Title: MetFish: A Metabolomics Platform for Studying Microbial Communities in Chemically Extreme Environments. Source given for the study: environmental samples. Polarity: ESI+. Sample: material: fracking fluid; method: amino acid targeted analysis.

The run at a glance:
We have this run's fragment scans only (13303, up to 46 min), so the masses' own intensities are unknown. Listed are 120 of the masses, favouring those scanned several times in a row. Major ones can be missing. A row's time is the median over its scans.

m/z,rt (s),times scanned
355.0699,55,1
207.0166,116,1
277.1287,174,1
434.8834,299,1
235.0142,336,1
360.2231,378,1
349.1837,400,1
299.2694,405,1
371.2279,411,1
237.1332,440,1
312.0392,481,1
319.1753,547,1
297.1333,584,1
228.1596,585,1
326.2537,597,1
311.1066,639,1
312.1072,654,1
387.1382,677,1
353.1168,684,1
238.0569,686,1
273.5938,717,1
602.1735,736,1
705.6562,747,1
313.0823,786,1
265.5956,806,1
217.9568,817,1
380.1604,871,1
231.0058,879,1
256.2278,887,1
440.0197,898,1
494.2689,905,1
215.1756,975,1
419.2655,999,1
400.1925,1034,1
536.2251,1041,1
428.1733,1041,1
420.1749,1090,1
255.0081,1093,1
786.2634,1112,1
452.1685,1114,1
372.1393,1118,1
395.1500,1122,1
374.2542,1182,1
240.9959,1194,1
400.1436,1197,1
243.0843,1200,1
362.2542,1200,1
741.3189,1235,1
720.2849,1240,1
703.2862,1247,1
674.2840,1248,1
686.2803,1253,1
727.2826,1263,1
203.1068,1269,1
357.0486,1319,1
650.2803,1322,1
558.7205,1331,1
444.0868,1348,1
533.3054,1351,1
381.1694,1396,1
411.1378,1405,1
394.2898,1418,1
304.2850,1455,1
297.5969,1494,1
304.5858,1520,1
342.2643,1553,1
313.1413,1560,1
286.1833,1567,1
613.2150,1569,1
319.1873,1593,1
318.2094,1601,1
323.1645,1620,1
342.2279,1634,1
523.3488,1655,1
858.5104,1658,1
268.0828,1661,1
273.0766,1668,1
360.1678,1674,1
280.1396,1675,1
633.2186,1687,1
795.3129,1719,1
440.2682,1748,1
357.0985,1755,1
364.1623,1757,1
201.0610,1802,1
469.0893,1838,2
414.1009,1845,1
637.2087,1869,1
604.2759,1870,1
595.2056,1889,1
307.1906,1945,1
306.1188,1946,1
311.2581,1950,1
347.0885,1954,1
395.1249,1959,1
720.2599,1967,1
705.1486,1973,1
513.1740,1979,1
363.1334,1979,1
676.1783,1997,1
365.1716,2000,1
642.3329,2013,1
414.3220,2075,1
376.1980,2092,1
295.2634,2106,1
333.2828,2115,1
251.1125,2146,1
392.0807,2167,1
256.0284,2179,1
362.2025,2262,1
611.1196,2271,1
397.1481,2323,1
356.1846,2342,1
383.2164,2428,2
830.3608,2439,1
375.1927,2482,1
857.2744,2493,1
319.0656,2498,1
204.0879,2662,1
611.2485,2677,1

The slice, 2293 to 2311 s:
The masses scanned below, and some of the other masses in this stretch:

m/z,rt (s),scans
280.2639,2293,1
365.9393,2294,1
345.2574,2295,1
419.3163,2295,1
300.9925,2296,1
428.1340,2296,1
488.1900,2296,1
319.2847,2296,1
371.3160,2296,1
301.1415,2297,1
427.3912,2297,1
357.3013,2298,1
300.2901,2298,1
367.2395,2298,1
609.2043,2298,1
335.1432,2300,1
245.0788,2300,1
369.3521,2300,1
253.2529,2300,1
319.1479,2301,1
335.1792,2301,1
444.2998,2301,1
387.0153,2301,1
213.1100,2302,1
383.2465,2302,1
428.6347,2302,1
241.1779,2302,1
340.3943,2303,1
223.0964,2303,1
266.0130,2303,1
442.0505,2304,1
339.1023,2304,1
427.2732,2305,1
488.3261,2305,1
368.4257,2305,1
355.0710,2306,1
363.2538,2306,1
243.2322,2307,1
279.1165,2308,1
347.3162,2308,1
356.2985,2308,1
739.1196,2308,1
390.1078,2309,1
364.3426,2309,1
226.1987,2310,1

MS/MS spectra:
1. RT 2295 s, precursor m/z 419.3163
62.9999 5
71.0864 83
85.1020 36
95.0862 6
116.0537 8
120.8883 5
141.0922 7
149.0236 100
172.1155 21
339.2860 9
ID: Likely Diisononyl phthalate, CC(C)CCCCCCOC(=O)c1ccccc1C(=O)OCCCCCCC(C)C or a close isomer (C26H42O4, [M+H]+). Class: Benzene and substituted derivatives.
Ranked candidates for C26H42O4 [M+H]+: 20% Diisononyl phthalate, CC(C)CCCCCCOC(=O)c1ccccc1C(=O)OCCCCCCC(C)C | 9% Bis(3,5,5-trimethylhexyl) phthalate, CC(CCOC(=O)c1ccccc1C(=O)OCCC(C)CC(C)(C)C)CC(C)(C)C | 5% bis(2,4-dimethylheptyl) benzene-1,2-dicarboxylate, CCCC(C)CC(C)COC(=O)c1ccccc1C(=O)OCC(C)CC(C)CCC | 4% Dinonyl phthalate, CCCCCCCCCOC(=O)c1ccccc1C(=O)OCCCCCCCCC | 62% none of these
Peak formulas, by exact mass: 71.0864 C5H11+ | 85.1020 C6H13+ | 95.0862 C7H11+ | 141.0922 C8H13O2+ | 149.0236 C8H5O3+

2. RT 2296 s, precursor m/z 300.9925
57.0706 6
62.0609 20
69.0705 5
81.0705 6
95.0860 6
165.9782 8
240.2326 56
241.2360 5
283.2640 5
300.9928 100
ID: By mass alone: 95.0860 C7H11+, 81.0705 C6H9+, 69.0705 C5H9+, 62.0609 C2H8NO+, 57.0706 C4H9+. No confident formula. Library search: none.

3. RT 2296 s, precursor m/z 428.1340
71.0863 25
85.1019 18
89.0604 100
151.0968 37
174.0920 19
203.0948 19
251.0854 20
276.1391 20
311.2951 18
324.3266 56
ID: Best ion formula, uncertain: C22H22NO8+.
Peak formulas, by exact mass: 71.0863 C5H11+ | 85.1019 C6H13+ | 89.0604 C4H9O2+ | 203.0948 C12H13NO2+• | 276.1391 C19H18NO+

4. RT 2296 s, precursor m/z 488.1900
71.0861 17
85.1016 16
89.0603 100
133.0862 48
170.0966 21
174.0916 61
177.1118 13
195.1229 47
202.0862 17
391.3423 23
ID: By mass alone: 89.0603 C4H9O2+, 85.1016 C6H13+, 71.0861 C5H11+. No confident formula. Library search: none.

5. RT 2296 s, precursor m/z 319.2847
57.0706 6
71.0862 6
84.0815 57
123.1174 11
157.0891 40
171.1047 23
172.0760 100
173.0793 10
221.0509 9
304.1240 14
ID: By mass alone: 84.0815 C5H10N+, 71.0862 C5H11+, 57.0706 C4H9+. No confident formula. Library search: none.

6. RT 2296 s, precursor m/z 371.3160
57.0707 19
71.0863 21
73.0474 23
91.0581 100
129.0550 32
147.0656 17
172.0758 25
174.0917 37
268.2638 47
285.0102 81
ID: C22H43O4+; most likely C22H42O4 as [M+H]+. No structure assigned. Much of the strong signal is not assigned to this ion.

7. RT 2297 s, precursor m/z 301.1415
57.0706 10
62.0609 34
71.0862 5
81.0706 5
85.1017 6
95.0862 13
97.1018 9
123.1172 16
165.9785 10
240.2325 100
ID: By mass alone: 123.1172 C9H15+, 97.1018 C7H13+, 95.0862 C7H11+, 85.1017 C6H13+, 81.0706 C6H9+, 71.0862 C5H11+, 62.0609 C2H8NO+, 57.0706 C4H9+. No confident formula. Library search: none.

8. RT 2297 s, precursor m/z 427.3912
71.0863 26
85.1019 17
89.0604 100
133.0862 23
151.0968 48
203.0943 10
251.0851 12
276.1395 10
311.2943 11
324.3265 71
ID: C25H51N2O3+; most likely C25H50N2O3 as [M+H]+. No structure assigned. Class: Carboxylic acids and derivatives.
Ranked candidates for C25H50N2O3 [M+H]+: 36% carboxymethyl-dimethyl-[3-(octadecanoylamino)propyl]azanium, CCCCCCCCCCCCCCCCCC(=O)NCCC[N+](C)(C)CC(=O)[O-] | 5% CC(C)CCCCCCCCCCCCCCC(=O)NCCC[N+](C)(C)CC(=O)[O-] | 59% none of these
Peak formulas, by exact mass: 71.0863 C5H11+ | 85.1019 C6H13+ | 324.3265 C21H42NO+

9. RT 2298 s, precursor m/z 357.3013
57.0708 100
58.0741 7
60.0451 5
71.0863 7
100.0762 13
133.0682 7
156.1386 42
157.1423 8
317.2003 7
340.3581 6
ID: Best ion formula, uncertain: C21H41O4+.
Peak formulas, by exact mass: 57.0708 C4H9+ | 71.0863 C5H11+

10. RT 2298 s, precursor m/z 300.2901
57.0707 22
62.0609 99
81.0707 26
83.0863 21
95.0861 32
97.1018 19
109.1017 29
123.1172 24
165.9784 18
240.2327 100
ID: N-acylethanolamine; NAE 16:0; C18H37NO2; [M+H]+. The spectrum gives chain length, not branching or attachment site.
Peak formulas, by exact mass: 57.0707 C4H9+ | 62.0609 C2H8NO+ | 81.0707 C6H9+ | 83.0863 C6H11+ | 95.0861 C7H11+ | 97.1018 C7H13+ | 109.1017 C8H13+ | 123.1172 C9H15+ | 240.2327 C15H30NO+ loss of C3H8O

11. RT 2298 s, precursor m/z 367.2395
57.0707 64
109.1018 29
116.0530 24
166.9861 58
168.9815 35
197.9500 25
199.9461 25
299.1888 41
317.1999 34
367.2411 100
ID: By mass alone: 109.1018 C8H13+, 57.0707 C4H9+. No confident formula. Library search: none.

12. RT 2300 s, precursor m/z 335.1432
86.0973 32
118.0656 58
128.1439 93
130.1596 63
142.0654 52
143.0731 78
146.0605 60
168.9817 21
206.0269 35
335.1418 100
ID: By mass alone: 142.0654 C10H8N+, 130.1596 C8H20N+, 128.1439 C8H18N+, 118.0656 C8H8N+, 86.0973 C5H12N+. Candidate ion formulas, none certain: C17H23N2O3S+ 0.50. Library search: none.

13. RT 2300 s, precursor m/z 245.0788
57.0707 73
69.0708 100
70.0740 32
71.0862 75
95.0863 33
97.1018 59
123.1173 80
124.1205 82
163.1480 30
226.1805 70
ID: Composition C12H14NaO4+; not identified further. Another ion of the same compound would help confirm this.

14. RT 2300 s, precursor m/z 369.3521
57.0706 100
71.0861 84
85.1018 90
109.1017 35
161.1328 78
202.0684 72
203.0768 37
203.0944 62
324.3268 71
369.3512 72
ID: Best ion formula, uncertain: C27H45+.
Peak formulas, by exact mass: 57.0706 C4H9+ | 71.0861 C5H11+ | 85.1018 C6H13+ | 109.1017 C8H13+ | 161.1328 C12H17+ | 369.3512 C27H45+ precursor

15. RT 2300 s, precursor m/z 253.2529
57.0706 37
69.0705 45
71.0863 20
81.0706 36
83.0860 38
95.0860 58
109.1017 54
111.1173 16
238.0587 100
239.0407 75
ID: Best ion formula, uncertain: C17H33O+.
Peak formulas, by exact mass: 57.0706 C4H9+ | 69.0705 C5H9+ | 71.0863 C5H11+ | 81.0706 C6H9+ | 83.0860 C6H11+ | 95.0860 C7H11+ | 109.1017 C8H13+ | 111.1173 C8H15+

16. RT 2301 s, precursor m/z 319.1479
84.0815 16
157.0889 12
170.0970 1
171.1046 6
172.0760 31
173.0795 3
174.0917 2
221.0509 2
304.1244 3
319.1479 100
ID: [M+H]+ of C17H22N2O2S, probably N,N-dimethyl-5-piperidin-1-ylsulfonylnaphthalen-1-amine, CN(C)c1cccc2c(S(=O)(=O)N3CCCCC3)cccc12. Class: Naphthalenes.
Ranked candidates for C17H22N2O2S [M+H]+: 74% N,N-dimethyl-5-piperidin-1-ylsulfonylnaphthalen-1-amine, CN(C)c1cccc2c(S(=O)(=O)N3CCCCC3)cccc12 | 26% none of these
Peak formulas, by exact mass: 84.0815 C5H10N+ tetrahydropyridinium (piperidine type) | 157.0889 C11H11N+• | 172.0760 C11H10NO+ | 304.1244 C16H20N2O2S+• | 319.1479 C17H23N2O2S+ precursor

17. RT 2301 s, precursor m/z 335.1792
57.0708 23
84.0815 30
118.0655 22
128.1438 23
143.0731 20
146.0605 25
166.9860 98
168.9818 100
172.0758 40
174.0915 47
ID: By mass alone: 128.1438 C8H18N+, 118.0655 C8H8N+, 84.0815 C5H10N+, 57.0708 C4H9+. No confident formula. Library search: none.

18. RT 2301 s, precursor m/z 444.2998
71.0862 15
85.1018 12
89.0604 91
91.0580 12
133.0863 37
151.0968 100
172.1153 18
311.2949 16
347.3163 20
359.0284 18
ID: C20H46NO7S+; most likely C20H42O7S as [M+NH4]+. No structure assigned.
Ranked candidates for C20H42O7S [M+NH4]+: 37% 2-[2-(2-tetradecoxyethoxy)ethoxy]ethyl hydrogen sulfate, CCCCCCCCCCCCCCOCCOCCOCCOS(=O)(=O)O | 63% none of these
Peak formulas, by exact mass: 71.0862 C5H11+ | 85.1018 C6H13+ | 89.0604 C4H9O2+ | 91.0580 C4H11S+ | 133.0863 C6H13O3+ | 151.0968 C6H15O4+ | 347.3163 C20H43O4+ loss of H3NO3S

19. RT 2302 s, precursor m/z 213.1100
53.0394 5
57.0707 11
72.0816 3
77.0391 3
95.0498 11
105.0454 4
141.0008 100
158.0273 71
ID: By mass alone: 57.0707 C4H9+. No confident formula. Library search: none.

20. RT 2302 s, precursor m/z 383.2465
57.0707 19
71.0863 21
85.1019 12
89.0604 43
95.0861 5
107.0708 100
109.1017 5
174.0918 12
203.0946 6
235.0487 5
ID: Tentatively 2-(2-tetradecoxyethoxy)ethyl hydrogen sulfate, CCCCCCCCCCCCCCOCCOCCOS(=O)(=O)O or a related isomer (C18H38O6S, [M+H]+). Class: Organic sulfuric acids and derivatives.
Ranked candidates for C18H38O6S [M+H]+: 37% 2-(2-tetradecoxyethoxy)ethyl hydrogen sulfate, CCCCCCCCCCCCCCOCCOCCOS(=O)(=O)O | 63% none of these
Peak formulas, by exact mass: 57.0707 C4H9+ | 71.0863 C5H11+ | 85.1019 C6H13+ | 89.0604 C4H9O2+ | 95.0861 C7H11+ | 107.0708 C4H11O3+ | 109.1017 C8H13+

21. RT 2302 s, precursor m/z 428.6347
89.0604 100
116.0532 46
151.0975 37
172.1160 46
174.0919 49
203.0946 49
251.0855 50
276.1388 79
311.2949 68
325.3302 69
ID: By mass alone: 151.0975 C6H15O4+, 89.0604 C4H9O2+. No confident formula. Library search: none.

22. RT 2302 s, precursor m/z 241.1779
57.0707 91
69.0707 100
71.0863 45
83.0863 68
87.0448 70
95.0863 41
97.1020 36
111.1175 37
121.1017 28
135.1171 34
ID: Best ion formula, uncertain: C12H26NaO3+. The call may need more than this one scan.
Peak formulas, by exact mass: 57.0707 C4H9+ | 69.0707 C5H9+ | 71.0863 C5H11+ | 83.0863 C6H11+ | 87.0448 C4H7O2+ | 95.0863 C7H11+ | 97.1020 C7H13+ | 111.1175 C8H15+ | 121.1017 C9H13+ | 135.1171 C10H15+

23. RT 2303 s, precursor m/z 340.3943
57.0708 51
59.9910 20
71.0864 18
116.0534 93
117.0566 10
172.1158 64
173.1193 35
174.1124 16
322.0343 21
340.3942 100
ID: By mass alone: 71.0864 C5H11+, 57.0708 C4H9+. No confident formula. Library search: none.

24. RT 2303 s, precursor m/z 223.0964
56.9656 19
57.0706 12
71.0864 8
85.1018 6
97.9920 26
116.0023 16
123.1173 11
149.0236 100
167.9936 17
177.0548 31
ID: Tentatively Diethyl phthalate, CCOC(=O)c1ccccc1C(=O)OCC or a related isomer (C12H14O4, [M+H]+). Class: Benzene and substituted derivatives.
Ranked candidates for C12H14O4 [M+H]+: 44% Diethyl phthalate, CCOC(=O)c1ccccc1C(=O)OCC | 12% Monobutyl phthalate, CCCCOC(=O)c1ccccc1C(=O)O | 44% none of these
Peak formulas, by exact mass: 57.0706 C4H9+ | 71.0864 C5H11+ | 123.1173 C9H15+ loss of C3O4 | 149.0236 C8H5O3+ loss of C4H10O | 177.0548 C10H9O3+ loss of C2H6O

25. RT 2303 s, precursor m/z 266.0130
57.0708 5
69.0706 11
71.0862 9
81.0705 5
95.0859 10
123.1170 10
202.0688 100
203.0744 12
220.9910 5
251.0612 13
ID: By mass alone: 57.0708 C4H9+. No confident formula. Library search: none.

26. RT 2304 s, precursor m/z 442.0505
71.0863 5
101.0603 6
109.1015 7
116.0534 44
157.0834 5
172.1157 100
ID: By mass alone: 109.1015 C8H13+, 101.0603 C5H9O2+, 71.0863 C5H11+. No confident formula. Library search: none.

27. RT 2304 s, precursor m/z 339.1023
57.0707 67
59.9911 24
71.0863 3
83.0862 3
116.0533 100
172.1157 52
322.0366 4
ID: C16H23N2S3+; most likely C16H22N2S3 as [M+H]+. No structure assigned. Class: Benzothiazoles.
Peak formulas, by exact mass: 57.0707 C4H9+ | 59.9911 CH2NS+ | 116.0533 C5H10NS+ | 172.1157 C9H18NS+

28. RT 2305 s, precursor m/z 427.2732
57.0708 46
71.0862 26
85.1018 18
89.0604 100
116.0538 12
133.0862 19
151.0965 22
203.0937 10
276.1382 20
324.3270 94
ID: Tentatively 2-[2-(2-tetradecoxyethoxy)ethoxy]ethyl hydrogen sulfate, CCCCCCCCCCCCCCOCCOCCOCCOS(=O)(=O)O or a related isomer (C20H42O7S, [M+H]+). Class: Organic sulfuric acids and derivatives.
Ranked candidates for C20H42O7S [M+H]+: 42% 2-[2-(2-tetradecoxyethoxy)ethoxy]ethyl hydrogen sulfate, CCCCCCCCCCCCCCOCCOCCOCCOS(=O)(=O)O | 58% none of these
Peak formulas, by exact mass: 57.0708 C4H9+ | 71.0862 C5H11+ | 85.1018 C6H13+ | 89.0604 C4H9O2+ | 133.0862 C6H13O3+ | 151.0965 C6H15O4+

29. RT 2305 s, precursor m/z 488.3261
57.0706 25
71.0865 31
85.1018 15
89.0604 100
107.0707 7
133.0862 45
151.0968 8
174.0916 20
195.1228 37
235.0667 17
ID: Tentatively CCCCCCCCCCCCCCOCCOCCOCCOCCOS(=O)(=O)O or a related isomer (C22H46O8S, [M+NH4]+). Class: Organic sulfuric acids and derivatives.
Ranked candidates for C22H46O8S [M+NH4]+: 37% CCCCCCCCCCCCCCOCCOCCOCCOCCOS(=O)(=O)O | 63% none of these
Peak formulas, by exact mass: 57.0706 C4H9+ | 71.0865 C5H11+ | 85.1018 C6H13+ | 89.0604 C4H9O2+ | 107.0707 C4H11O3+ | 133.0862 C6H13O3+ | 151.0968 C6H15O4+ | 195.1228 C8H19O5+

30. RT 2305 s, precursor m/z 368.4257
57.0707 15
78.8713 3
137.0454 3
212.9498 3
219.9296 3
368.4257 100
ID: Composition C25H54N+; not identified further. Class: Organonitrogen compounds.
Peak formulas, by exact mass: 57.0707 C4H9+ | 368.4257 C25H54N+ precursor

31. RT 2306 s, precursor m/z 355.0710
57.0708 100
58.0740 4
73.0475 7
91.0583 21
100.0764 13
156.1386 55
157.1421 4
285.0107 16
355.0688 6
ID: By mass alone: 100.0764 C5H10NO+, 57.0708 C4H9+. No confident formula. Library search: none.

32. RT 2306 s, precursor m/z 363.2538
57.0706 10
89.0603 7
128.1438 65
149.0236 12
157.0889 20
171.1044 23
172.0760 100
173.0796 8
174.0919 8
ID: Best ion formula, uncertain: C22H35O4+.

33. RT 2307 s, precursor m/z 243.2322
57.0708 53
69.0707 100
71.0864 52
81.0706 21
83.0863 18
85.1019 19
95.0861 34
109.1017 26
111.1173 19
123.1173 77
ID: C15H31O2+; most likely C15H30O2 as [M+H]+. No structure assigned.
Peak formulas, by exact mass: 57.0708 C4H9+ | 69.0707 C5H9+ | 71.0864 C5H11+ | 81.0706 C6H9+ | 83.0863 C6H11+ | 85.1019 C6H13+ | 95.0861 C7H11+ | 109.1017 C8H13+ | 111.1173 C8H15+ | 123.1173 C9H15+

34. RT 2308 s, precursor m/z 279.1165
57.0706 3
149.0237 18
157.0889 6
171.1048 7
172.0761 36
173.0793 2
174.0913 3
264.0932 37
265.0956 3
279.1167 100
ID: C14H19N2O2S+; most likely C14H18N2O2S as [M+H]+. No structure assigned. Class: Naphthalenes.
Ranked candidates for C14H18N2O2S [M+H]+: 21% 5-(dimethylamino)-N,N-dimethylnaphthalene-1-sulfonamide, CN(C)c1cccc2c(S(=O)(=O)N(C)C)cccc12 | 17% 5-(dimethylamino)-N-ethylnaphthalene-1-sulfonamide, CCNS(=O)(=O)c1cccc2c(N(C)C)cccc12 | 62% none of these
Peak formulas, by exact mass: 57.0706 C4H9+ | 157.0889 C11H11N+• | 172.0761 C11H10NO+ | 264.0932 C13H16N2O2S+• | 279.1167 C14H19N2O2S+ precursor

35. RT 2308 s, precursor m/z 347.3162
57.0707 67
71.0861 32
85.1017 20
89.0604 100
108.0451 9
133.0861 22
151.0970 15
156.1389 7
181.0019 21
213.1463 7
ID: Tentatively 2-[2-(2-tetradecoxyethoxy)ethoxy]ethanol, CCCCCCCCCCCCCCOCCOCCOCCO or a related isomer (C20H42O4, [M+H]+). Class: Organooxygen compounds.
Ranked candidates for C20H42O4 [M+H]+: 40% 2-[2-(2-tetradecoxyethoxy)ethoxy]ethanol, CCCCCCCCCCCCCCOCCOCCOCCO | 60% none of these
Peak formulas, by exact mass: 57.0707 C4H9+ | 71.0861 C5H11+ | 85.1017 C6H13+ | 151.0970 C6H15O4+

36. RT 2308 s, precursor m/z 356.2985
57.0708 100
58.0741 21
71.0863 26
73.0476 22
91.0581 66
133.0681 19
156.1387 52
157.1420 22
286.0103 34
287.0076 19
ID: By mass alone: 71.0863 C5H11+, 57.0708 C4H9+. Candidate ion formulas, none certain: C21H42NOS+ 0.46. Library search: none.

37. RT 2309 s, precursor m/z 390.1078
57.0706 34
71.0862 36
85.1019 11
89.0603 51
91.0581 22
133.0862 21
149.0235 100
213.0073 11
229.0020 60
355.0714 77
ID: Mass differences fit H2O + NH3 to 355.0714. By mass alone: 89.0603 C4H9O2+, 85.1019 C6H13+, 71.0862 C5H11+, 57.0706 C4H9+. No confident formula. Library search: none.

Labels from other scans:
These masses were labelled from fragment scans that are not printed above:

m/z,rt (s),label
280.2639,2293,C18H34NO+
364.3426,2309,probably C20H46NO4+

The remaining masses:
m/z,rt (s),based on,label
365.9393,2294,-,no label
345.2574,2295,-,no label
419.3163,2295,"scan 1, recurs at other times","likely Diisononyl phthalate or an isomer, C26H42O4 [M+H]+, usually a lab contaminant (perhaps background, or a peak's tail)"
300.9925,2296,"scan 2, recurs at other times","no label (perhaps background, or a peak's tail)"
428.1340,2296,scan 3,tentatively C22H22NO8+
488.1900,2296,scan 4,no label
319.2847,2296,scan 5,no label
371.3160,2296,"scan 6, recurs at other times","probably C22H42O4 [M+H]+ (the spectrum may be mixed) (perhaps background, or a peak's tail)"
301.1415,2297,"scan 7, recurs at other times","no label (perhaps background, or a peak's tail)"
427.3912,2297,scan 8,probably C25H50N2O3 [M+H]+
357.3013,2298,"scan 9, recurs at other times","tentatively C21H41O4+ (perhaps background, or a peak's tail)"
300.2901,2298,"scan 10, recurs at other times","NAE 16:0, C18H37NO2 [M+H]+ (perhaps background, or a peak's tail)"
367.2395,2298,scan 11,no label
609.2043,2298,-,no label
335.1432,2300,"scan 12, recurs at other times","no label (perhaps background, or a peak's tail)"
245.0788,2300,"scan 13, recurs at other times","probably C12H14NaO4+ (perhaps background, or a peak's tail)"
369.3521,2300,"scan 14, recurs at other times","tentatively C27H45+ (perhaps background, or a peak's tail)"
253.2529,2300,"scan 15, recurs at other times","tentatively C17H33O+ (perhaps background, or a peak's tail)"
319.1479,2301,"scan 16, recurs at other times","likely N,N-dimethyl-5-piperidin-1-ylsulfonylnaphthalen-1-amine, C17H22N2O2S [M+H]+ (perhaps background, or a peak's tail)"
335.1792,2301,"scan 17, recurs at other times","no label (perhaps background, or a peak's tail)"
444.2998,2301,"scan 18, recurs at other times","probably C20H42O7S [M+NH4]+ (perhaps background, or a peak's tail)"
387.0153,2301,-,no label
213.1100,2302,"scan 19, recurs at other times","no label (perhaps background, or a peak's tail)"
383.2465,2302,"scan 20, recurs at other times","tentatively 2-(2-tetradecoxyethoxy)ethyl hydrogen sulfate or an isomer, C18H38O6S [M+H]+, usually a lab contaminant (perhaps background, or a peak's tail)"
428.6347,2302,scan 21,no label
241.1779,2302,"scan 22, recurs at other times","tentatively C12H26NaO3+ (perhaps background, or a peak's tail)"
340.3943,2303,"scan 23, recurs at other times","no label (perhaps background, or a peak's tail)"
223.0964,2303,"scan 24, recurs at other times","tentatively Diethyl phthalate or an isomer, C12H14O4 [M+H]+, usually a lab contaminant (perhaps background, or a peak's tail)"
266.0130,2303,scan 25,no label
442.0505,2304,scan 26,no label
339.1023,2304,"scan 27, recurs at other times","probably C16H22N2S3 [M+H]+ (perhaps background, or a peak's tail)"
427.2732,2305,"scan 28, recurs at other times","tentatively 2-[2-(2-tetradecoxyethoxy)ethoxy]ethyl hydrogen sulfate or an isomer, C20H42O7S [M+H]+, usually a lab contaminant (perhaps background, or a peak's tail)"
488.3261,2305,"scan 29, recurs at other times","tentatively CCCCCCCCCCCCCCOCCOCCOCCOCCOS(=O)(=O)O or an isomer, C22H46O8S [M+NH4]+, usually a lab contaminant (perhaps background, or a peak's tail)"
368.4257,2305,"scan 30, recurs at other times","C25H54N+ (perhaps background, or a peak's tail)"
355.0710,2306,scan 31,no label
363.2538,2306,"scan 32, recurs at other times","tentatively C22H35O4+ (perhaps background, or a peak's tail)"
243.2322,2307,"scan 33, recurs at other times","probably C15H30O2 [M+H]+ (perhaps background, or a peak's tail)"
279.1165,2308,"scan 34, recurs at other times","probably C14H18N2O2S [M+H]+ (perhaps background, or a peak's tail)"
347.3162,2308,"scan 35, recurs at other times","tentatively 2-[2-(2-tetradecoxyethoxy)ethoxy]ethanol or an isomer, C20H42O4 [M+H]+, usually a lab contaminant (perhaps background, or a peak's tail)"
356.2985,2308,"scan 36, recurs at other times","no label (perhaps background, or a peak's tail)"
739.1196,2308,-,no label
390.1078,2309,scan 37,no label
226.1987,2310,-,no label